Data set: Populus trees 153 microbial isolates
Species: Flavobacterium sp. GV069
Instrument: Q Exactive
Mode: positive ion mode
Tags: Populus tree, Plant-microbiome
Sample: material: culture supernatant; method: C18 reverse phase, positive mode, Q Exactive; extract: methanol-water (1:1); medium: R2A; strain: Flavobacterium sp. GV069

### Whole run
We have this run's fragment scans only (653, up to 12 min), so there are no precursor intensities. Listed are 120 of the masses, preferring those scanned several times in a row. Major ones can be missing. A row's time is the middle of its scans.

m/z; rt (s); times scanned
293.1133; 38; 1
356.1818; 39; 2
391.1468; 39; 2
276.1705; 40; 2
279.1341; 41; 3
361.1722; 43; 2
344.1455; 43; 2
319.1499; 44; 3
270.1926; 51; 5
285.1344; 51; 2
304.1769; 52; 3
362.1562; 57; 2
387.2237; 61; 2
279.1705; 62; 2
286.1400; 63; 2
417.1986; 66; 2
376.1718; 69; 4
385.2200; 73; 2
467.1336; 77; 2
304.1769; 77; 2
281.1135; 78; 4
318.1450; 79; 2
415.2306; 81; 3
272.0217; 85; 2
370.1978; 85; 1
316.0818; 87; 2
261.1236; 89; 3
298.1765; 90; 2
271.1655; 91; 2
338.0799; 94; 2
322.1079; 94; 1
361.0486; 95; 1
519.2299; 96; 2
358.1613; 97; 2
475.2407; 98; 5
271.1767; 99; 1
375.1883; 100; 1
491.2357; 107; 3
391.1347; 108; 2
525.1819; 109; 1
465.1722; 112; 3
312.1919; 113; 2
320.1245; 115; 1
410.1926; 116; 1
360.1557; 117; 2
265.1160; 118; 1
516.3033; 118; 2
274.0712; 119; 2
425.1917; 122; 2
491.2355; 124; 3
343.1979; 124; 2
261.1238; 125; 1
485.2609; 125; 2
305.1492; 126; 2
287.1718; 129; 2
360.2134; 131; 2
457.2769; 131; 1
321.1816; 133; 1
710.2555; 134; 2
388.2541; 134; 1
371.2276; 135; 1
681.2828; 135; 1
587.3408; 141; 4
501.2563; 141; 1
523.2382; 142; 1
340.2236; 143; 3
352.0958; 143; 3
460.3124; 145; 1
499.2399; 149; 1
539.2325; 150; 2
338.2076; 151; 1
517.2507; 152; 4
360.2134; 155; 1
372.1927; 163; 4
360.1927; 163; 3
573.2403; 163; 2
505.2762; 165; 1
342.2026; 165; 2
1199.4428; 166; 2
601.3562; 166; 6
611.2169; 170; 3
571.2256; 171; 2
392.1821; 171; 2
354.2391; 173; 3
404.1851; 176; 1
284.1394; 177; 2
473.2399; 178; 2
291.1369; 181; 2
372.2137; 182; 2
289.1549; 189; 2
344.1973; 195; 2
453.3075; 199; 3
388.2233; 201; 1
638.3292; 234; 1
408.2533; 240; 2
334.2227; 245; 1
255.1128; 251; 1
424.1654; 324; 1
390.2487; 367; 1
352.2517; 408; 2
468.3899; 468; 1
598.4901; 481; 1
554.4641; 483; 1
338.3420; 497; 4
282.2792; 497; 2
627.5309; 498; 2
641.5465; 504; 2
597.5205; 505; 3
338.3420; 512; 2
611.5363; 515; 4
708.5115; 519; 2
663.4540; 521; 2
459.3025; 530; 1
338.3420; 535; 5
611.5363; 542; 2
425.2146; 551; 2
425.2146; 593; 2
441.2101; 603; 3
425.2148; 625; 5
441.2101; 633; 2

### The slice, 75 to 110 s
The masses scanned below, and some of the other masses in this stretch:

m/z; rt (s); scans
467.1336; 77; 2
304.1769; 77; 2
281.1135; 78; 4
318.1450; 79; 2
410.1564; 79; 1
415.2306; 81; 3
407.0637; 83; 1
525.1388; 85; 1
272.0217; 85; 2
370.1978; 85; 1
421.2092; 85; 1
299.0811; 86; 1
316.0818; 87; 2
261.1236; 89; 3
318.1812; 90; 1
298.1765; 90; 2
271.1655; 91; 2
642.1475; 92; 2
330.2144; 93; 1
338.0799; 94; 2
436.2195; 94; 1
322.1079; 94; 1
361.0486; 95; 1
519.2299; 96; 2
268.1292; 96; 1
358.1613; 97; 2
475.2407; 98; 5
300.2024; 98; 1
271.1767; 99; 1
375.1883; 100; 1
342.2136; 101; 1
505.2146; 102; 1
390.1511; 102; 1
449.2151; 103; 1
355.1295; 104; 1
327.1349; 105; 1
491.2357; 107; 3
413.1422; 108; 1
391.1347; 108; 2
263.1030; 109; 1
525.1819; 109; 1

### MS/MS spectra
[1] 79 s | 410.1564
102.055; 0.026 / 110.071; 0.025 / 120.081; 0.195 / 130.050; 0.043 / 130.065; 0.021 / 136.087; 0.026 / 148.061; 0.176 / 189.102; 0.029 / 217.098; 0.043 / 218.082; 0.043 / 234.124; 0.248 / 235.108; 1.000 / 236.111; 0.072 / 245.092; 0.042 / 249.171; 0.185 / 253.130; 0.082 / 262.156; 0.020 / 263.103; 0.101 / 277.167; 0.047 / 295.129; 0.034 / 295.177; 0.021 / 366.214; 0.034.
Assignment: Ion formula probably C18H24N3O8+.
Peak assignments: 263.103 C13H15N2O4+; 245.092 C13H13N2O3+; 235.108 C12H15N2O3+; 234.124 C12H16N3O2+; 218.082 C12H12NO3+; 217.098 C12H13N2O2+; 148.061 C5H10NO4+; 130.050 C5H8NO3+; 120.081 C8H10N+

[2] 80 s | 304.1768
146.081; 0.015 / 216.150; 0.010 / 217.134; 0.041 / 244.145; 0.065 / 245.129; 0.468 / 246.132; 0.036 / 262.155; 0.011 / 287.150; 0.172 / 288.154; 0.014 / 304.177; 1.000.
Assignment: [M+H]+ of C15H21N5O2; a weak lead is N=C(N)NCCCC1NC(=O)C(Cc2ccccc2)NC1=O or something close to it. Class: Carboxylic acids and derivatives.
Peak assignments: 304.177 C15H22N5O2+ (precursor); 287.150 C15H19N4O2+ (loss of NH3); 245.129 C14H17N2O2+ (loss of CH5N3); 244.145 C14H18N3O+ (loss of CH4N2O); 217.134 C13H17N2O+ (loss of C2H5N3O)

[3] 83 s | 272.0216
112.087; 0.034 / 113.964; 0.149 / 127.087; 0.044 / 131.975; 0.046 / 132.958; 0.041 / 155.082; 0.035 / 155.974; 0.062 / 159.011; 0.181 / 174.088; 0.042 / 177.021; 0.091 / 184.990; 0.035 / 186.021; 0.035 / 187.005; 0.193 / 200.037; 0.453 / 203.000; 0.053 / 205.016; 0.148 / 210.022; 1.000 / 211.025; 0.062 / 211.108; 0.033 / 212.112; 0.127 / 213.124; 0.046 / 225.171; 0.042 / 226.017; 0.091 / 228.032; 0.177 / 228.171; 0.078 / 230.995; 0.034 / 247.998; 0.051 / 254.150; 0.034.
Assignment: Likely iron adduct ion: FeC9H14NO5+.

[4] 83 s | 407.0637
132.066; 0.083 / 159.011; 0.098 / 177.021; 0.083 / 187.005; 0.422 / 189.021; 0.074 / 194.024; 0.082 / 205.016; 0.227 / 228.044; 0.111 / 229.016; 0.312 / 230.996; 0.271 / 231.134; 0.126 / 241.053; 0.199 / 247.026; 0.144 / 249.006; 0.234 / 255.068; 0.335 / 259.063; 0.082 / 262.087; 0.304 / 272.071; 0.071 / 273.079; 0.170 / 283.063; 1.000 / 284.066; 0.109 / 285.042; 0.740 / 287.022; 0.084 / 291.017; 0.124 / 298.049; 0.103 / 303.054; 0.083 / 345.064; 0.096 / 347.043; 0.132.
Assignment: Likely iron adduct ion: FeC14H23O10+.

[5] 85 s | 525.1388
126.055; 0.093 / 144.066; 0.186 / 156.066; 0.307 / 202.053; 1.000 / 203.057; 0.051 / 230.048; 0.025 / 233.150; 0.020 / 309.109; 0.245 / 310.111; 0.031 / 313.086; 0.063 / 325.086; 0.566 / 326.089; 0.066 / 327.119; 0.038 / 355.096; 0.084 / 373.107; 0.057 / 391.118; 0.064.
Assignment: By mass alone: 156.066 C7H10NO3+, 144.066 C6H10NO3+, 126.055 C6H8NO2+.

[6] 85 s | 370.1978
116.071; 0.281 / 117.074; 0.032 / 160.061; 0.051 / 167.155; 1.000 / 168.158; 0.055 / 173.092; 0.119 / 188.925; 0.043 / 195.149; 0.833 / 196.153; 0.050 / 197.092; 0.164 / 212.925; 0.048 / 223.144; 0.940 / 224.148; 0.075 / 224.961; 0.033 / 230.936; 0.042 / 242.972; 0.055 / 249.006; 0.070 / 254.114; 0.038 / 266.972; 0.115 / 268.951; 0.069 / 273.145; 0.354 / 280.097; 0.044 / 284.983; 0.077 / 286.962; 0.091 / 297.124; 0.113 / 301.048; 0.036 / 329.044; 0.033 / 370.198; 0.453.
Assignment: Ion C17H28N3O6+, likely [M+H]+ of C17H27N3O6; structure open.
Peak assignments: 370.198 C17H28N3O6+ (precursor); 273.145 C12H21N2O5+ (loss of C5H7NO); 223.144 C12H19N2O2+; 197.092 C9H13N2O3+; 195.149 C11H19N2O+; 173.092 C7H13N2O3+; 167.155 C10H19N2+; 160.061 C6H10NO4+; 116.071 C5H10NO2+

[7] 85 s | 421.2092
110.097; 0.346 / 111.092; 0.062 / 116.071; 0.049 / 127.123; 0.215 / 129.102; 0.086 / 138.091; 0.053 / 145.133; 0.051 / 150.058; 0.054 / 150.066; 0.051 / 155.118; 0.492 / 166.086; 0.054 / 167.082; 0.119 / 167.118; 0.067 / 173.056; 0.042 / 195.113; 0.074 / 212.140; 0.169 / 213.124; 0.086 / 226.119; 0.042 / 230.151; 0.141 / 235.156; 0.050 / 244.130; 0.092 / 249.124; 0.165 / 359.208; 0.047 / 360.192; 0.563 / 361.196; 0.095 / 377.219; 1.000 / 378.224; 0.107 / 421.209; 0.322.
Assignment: Neutral losses: CO2 to 377.219. By mass alone: 167.118 C9H15N2O+, 167.082 C8H11N2O2+, 155.118 C8H15N2O+, 145.133 C7H17N2O+, 138.091 C8H12NO+, 129.102 C6H13N2O+, 127.123 C7H15N2+, 111.092 C6H11N2+, 110.097 C7H12N+.

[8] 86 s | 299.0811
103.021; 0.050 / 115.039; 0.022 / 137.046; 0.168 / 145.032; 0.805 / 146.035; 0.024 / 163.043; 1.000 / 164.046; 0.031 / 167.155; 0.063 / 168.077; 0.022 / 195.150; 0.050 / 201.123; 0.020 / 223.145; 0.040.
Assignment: [M+H]+ of C11H14N4O4S; a weak lead is 5'-Methylthioinosine, CSCC1OC(n2cnc3c(=O)[nH]cnc32)C(O)C1O or something close to it.
Possible structures for C11H14N4O4S [M+H]+ (probability): 26% 5'-Methylthioinosine, CSCC1OC(n2cnc3c(=O)[nH]cnc32)C(O)C1O; 4% CSC1OC(Cn2cnc3c(=O)[nH]cnc32)C(O)C1O; 3% CSC1C(O)C(CO)OC1n1cnc2c(=O)[nH]cnc21; 67% not listed
Peak assignments: 163.043 C6H11O3S+; 145.032 C6H9O2S+; 137.046 C5H5N4O+; 103.021 C4H7OS+

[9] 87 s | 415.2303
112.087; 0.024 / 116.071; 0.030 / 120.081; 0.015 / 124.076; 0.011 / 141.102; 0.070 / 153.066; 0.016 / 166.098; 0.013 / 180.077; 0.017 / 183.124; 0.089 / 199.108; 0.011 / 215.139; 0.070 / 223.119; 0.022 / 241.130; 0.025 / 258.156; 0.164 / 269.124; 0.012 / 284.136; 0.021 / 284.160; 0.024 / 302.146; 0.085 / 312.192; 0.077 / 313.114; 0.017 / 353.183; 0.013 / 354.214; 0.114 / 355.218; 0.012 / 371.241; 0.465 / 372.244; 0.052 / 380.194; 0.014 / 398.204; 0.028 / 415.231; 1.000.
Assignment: Neutral losses: CO2 to 371.241. Tentative formulas, best first: C17H31N6O6+ 0.78. If right, neutral C17H30N6O6, [M+H]+. Under C17H31N6O6+: fragments: 398.204 C17H28N5O6+, 371.241 C16H31N6O4+, 354.214 C16H28N5O4+, 312.192 C15H26N3O4+, 302.146 C11H20N5O5+, 284.160 C13H22N3O4+, 284.136 C11H18N5O4+, 258.156 C10H20N5O3+, 241.130 C10H17N4O3+, 223.119 C10H15N4O2+, 215.139 C10H19N2O3+, 183.124 C8H15N4O+, 141.102 C7H13N2O+, 116.071 C5H10NO2+, 112.087 C5H10N3+.

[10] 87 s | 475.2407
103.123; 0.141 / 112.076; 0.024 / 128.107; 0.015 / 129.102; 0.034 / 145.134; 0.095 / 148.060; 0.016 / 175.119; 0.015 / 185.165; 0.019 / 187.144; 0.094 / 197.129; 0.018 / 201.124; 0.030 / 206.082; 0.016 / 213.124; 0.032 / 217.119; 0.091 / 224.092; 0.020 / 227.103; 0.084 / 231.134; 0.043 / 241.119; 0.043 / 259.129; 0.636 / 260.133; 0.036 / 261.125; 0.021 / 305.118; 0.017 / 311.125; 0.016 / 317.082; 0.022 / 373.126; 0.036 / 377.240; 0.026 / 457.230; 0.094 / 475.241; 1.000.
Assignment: Ion formula probably C20H35N4O9+. This scan alone may not settle the call.
Peak assignments: 475.241 C20H35N4O9+ (precursor); 457.230 C20H33N4O8+ (loss of H2O); 377.240 C16H33N4O6+ (loss of C4H2O3); 373.126 C15H21N2O9+; 259.129 C11H19N2O5+; 241.119 C11H17N2O4+; 231.134 C10H19N2O4+; 227.103 C10H15N2O4+; 217.119 C9H17N2O4+; 213.124 C10H17N2O3+; 201.124 C9H17N2O3+; 187.144 C9H19N2O2+; 145.134 C7H17N2O+; 129.102 C6H13N2O+; 103.123 C5H15N2+

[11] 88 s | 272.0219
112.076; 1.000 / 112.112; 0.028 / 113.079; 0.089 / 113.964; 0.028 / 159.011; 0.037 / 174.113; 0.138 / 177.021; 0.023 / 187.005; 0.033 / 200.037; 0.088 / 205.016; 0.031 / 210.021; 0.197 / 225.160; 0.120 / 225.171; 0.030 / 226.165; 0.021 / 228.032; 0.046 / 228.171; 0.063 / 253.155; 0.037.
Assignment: Likely iron adduct ion: FeC9H14NO5+. This scan alone may not settle the call.

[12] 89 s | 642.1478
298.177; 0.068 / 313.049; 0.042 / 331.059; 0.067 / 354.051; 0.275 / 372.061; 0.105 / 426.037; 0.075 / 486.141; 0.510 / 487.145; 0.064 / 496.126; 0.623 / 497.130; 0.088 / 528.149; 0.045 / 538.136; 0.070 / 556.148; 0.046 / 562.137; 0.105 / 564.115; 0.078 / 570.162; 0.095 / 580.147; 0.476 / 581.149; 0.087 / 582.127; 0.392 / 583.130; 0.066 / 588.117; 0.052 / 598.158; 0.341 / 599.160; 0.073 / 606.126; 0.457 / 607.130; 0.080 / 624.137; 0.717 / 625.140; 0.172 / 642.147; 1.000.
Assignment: Neutral losses: H2O to 624.137, 2 H2O to 606.126, CO2 to 598.158, C2H4O2 to 582.127.

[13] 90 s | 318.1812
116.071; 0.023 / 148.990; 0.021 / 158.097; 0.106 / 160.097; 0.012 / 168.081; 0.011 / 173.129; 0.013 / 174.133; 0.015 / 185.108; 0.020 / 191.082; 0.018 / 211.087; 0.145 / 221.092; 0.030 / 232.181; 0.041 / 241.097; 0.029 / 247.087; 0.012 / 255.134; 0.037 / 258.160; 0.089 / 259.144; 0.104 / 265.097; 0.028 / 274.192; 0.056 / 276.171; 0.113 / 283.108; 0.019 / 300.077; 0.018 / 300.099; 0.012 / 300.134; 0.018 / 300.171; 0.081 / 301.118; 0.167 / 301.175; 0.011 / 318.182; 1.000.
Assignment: Ion formula probably C17H24N3O3+.
Peak assignments: 318.182 C17H24N3O3+ (precursor); 300.171 C17H22N3O2+ (loss of H2O); 276.171 C15H22N3O2+ (loss of C2H2O); 274.192 C16H24N3O+ (loss of CO2); 259.144 C15H19N2O2+ (loss of C2H5NO); 258.160 C15H20N3O+ (loss of C2H4O2); 241.097 C14H13N2O2+; 232.181 C14H22N3+ (loss of C3H2O3); 221.092 C11H13N2O3+ (loss of C6H11N); 191.082 C10H11N2O2+; 185.108 C12H13N2+; 173.129 C8H17N2O2+; 168.081 C12H10N+; 160.097 C7H14NO3+; 158.097 C11H12N+; 116.071 C5H10NO2+

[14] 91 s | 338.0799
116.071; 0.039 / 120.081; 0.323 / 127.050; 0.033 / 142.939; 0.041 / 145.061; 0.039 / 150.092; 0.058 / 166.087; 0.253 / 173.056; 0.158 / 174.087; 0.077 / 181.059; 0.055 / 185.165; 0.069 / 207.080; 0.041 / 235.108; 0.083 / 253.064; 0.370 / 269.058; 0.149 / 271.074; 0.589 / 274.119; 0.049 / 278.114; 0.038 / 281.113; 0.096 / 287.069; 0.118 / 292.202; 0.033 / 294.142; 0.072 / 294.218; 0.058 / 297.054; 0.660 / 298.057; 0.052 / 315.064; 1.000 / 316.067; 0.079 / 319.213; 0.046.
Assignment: By mass alone: 174.087 C6H12N3O3+, 173.056 C6H9N2O4+, 166.087 C9H12NO2+, 150.092 C9H12NO+, 120.081 C8H10N+. Possible markers: 120.081 (phenylalanine immonium).

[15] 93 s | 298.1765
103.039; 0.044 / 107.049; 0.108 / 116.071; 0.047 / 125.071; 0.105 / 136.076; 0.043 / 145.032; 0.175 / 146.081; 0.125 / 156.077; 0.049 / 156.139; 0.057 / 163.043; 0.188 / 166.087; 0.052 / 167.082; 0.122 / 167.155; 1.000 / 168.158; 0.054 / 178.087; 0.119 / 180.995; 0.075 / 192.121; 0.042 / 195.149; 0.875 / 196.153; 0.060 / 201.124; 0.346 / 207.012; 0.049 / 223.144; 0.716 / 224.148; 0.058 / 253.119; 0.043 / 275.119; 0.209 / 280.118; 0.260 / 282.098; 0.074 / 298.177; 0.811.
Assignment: Ion formula probably C14H24N3O4+.
Peak assignments: 298.177 C14H24N3O4+ (precursor); 253.119 C12H17N2O4+ (loss of C2H7N); 223.144 C12H19N2O2+ (loss of C2H5NO2); 201.124 C9H17N2O3+ (loss of C5H7NO); 195.149 C11H19N2O+; 178.087 C10H12NO2+; 167.155 C10H19N2+; 167.082 C8H11N2O2+; 166.087 C9H12NO2+; 156.139 C9H18NO+; 156.077 C6H10N3O2+; 146.081 C6H12NO3+; 136.076 C8H10NO+; 125.071 C6H9N2O+; 116.071 C5H10NO2+; 107.049 C7H7O+; 103.039 C4H7O3+

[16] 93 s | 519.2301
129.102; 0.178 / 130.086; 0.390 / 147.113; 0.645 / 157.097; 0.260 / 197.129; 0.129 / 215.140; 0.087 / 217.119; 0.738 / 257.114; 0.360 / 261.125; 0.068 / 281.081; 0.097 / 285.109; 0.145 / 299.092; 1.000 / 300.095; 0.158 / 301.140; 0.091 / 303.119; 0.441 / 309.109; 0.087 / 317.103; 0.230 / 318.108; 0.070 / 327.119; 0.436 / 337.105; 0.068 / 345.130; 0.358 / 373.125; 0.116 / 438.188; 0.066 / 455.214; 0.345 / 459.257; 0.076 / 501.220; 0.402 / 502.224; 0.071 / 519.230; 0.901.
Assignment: Ion formula probably C21H35N4O11+.
Peak assignments: 519.230 C21H35N4O11+ (precursor); 501.220 C21H33N4O10+ (loss of H2O); 455.214 C20H31N4O8+ (loss of CH2O2 + H2O); 438.188 C20H28N3O8+; 373.125 C15H21N2O9+; 345.130 C14H21N2O8+; 327.119 C14H19N2O7+; 309.109 C14H17N2O6+; 303.119 C12H19N2O7+; 301.140 C13H21N2O6+; 285.109 C12H17N2O6+; 281.081 C17H13O4+; 261.125 C14H17N2O3+; 257.114 C11H17N2O5+; 217.119 C9H17N2O4+; 215.140 C10H19N2O3+; 197.129 C10H17N2O2+; 157.097 C7H13N2O2+; 147.113 C6H15N2O2+; 130.086 C6H12NO2+; 129.102 C6H13N2O+

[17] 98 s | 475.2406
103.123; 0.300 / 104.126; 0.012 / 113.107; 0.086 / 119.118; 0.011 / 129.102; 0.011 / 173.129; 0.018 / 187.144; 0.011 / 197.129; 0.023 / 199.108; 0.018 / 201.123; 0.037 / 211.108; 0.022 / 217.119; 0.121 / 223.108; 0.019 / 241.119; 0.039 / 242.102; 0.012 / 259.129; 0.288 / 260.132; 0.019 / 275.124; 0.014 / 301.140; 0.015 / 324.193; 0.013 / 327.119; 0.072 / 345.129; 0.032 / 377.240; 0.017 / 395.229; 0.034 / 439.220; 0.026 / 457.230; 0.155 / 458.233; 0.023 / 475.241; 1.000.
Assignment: Ion C20H35N4O9+, likely [M+H]+ of C20H34N4O9; structure open.
Peak assignments: 475.241 C20H35N4O9+ (precursor); 457.230 C20H33N4O8+ (loss of H2O); 439.220 C20H31N4O7+ (loss of 2 H2O); 377.240 C16H33N4O6+ (loss of C4H2O3); 345.129 C14H21N2O8+; 327.119 C14H19N2O7+; 324.193 C16H26N3O4+; 301.140 C13H21N2O6+; 275.124 C11H19N2O6+; 259.129 C11H19N2O5+; 242.102 C11H16NO5+; 241.119 C11H17N2O4+; 223.108 C11H15N2O3+; 217.119 C9H17N2O4+; 211.108 C10H15N2O3+; 201.123 C9H17N2O3+; 199.108 C9H15N2O3+; 197.129 C10H17N2O2+; 173.129 C8H17N2O2+; 113.107 C6H13N2+; 103.123 C5H15N2+

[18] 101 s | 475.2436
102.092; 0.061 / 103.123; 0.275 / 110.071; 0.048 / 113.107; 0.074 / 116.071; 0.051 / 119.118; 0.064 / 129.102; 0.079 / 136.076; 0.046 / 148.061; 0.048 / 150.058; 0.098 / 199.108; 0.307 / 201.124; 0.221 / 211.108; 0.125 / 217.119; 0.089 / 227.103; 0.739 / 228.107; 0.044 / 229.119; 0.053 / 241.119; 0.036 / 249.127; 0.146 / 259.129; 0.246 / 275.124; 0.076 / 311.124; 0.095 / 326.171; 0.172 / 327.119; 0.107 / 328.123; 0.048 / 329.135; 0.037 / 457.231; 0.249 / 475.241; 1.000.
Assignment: Tentative formulas, best first: C25H35N2O7+ 0.52. If right, neutral C25H34N2O7, [M+H]+. Under C25H35N2O7+: assigned product ions: 329.135 C14H21N2O7+, 327.119 C14H19N2O7+, 311.124 C14H19N2O6+, 275.124 C11H19N2O6+, 259.129 C11H19N2O5+, 249.127 C18H17O+, 241.119 C11H17N2O4+, 229.119 C10H17N2O4+, 227.103 C10H15N2O4+, 217.119 C9H17N2O4+, 211.108 C10H15N2O3+, 201.124 C9H17N2O3+, 199.108 C9H15N2O3+, 148.061 C5H10NO4+, 136.076 C8H10NO+, 129.102 C6H13N2O+, 119.118 C5H15N2O+, 116.071 C5H10NO2+, 113.107 C6H13N2+, 103.123 C5H15N2+, 102.092 C5H12NO+.

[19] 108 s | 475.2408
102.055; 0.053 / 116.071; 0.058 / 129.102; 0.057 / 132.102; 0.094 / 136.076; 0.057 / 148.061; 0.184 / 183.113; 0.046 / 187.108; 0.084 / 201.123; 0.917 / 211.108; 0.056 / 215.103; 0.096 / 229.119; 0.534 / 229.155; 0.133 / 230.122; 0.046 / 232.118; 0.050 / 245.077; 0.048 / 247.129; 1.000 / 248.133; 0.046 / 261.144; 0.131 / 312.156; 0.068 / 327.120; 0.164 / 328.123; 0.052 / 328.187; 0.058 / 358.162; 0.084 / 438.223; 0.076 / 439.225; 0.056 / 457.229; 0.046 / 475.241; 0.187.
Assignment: Ion C20H35N4O9+, likely [M+H]+ of C20H34N4O9; structure open. This scan alone may not settle the call.
Peak assignments: 475.241 C20H35N4O9+ (precursor); 457.229 C20H33N4O8+ (loss of H2O); 358.162 C15H24N3O7+; 328.187 C15H26N3O5+; 312.156 C14H22N3O5+; 261.144 C11H21N2O5+; 247.129 C10H19N2O5+; 245.077 C9H13N2O6+; 232.118 C10H18NO5+; 229.155 C11H21N2O3+; 229.119 C10H17N2O4+; 215.103 C9H15N2O4+; 211.108 C10H15N2O3+; 201.123 C9H17N2O3+; 187.108 C8H15N2O3+; 183.113 C9H15N2O2+; 148.061 C5H10NO4+; 136.076 C8H10NO+; 132.102 C6H14NO2+; 129.102 C6H13N2O+; 116.071 C5H10NO2+; 102.055 C4H8NO2+

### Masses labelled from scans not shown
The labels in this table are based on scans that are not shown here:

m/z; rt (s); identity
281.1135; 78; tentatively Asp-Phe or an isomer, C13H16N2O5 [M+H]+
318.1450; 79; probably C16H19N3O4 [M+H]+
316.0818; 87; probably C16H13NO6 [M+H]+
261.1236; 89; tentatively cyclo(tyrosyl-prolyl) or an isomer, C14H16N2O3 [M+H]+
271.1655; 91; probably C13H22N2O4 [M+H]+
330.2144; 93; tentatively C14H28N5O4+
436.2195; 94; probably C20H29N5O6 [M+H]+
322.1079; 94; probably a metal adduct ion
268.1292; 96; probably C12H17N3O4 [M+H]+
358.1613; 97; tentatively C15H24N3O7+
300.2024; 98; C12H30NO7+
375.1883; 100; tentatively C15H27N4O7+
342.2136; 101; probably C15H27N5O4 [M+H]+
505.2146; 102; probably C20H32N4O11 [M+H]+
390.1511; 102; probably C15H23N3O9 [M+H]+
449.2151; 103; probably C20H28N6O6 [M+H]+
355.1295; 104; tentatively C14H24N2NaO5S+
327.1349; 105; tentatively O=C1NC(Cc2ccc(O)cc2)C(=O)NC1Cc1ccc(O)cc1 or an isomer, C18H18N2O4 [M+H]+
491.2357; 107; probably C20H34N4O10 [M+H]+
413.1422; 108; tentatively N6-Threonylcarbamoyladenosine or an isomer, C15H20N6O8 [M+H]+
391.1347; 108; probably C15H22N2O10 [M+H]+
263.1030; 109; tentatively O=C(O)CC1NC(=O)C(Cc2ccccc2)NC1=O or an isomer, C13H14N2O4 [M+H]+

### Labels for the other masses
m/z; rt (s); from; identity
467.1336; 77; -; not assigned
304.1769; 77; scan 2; tentatively N=C(N)NCCCC1NC(=O)C(Cc2ccccc2)NC1=O or an isomer, C15H21N5O2 [M+H]+
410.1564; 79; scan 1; tentatively C18H24N3O8+
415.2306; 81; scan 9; not assigned
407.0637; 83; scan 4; probably an iron adduct ion
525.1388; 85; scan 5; not assigned
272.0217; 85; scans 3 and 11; probably an iron adduct ion
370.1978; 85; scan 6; probably C17H27N3O6 [M+H]+
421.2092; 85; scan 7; not assigned
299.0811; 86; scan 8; tentatively 5'-Methylthioinosine or an isomer, C11H14N4O4S [M+H]+
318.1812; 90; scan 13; tentatively C17H24N3O3+
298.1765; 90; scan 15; tentatively C14H24N3O4+
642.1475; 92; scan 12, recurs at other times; not assigned (perhaps background, or a peak's tail)
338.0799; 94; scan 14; not assigned
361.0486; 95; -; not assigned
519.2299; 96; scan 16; tentatively C21H35N4O11+
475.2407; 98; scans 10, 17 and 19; probably C20H34N4O9 [M+H]+
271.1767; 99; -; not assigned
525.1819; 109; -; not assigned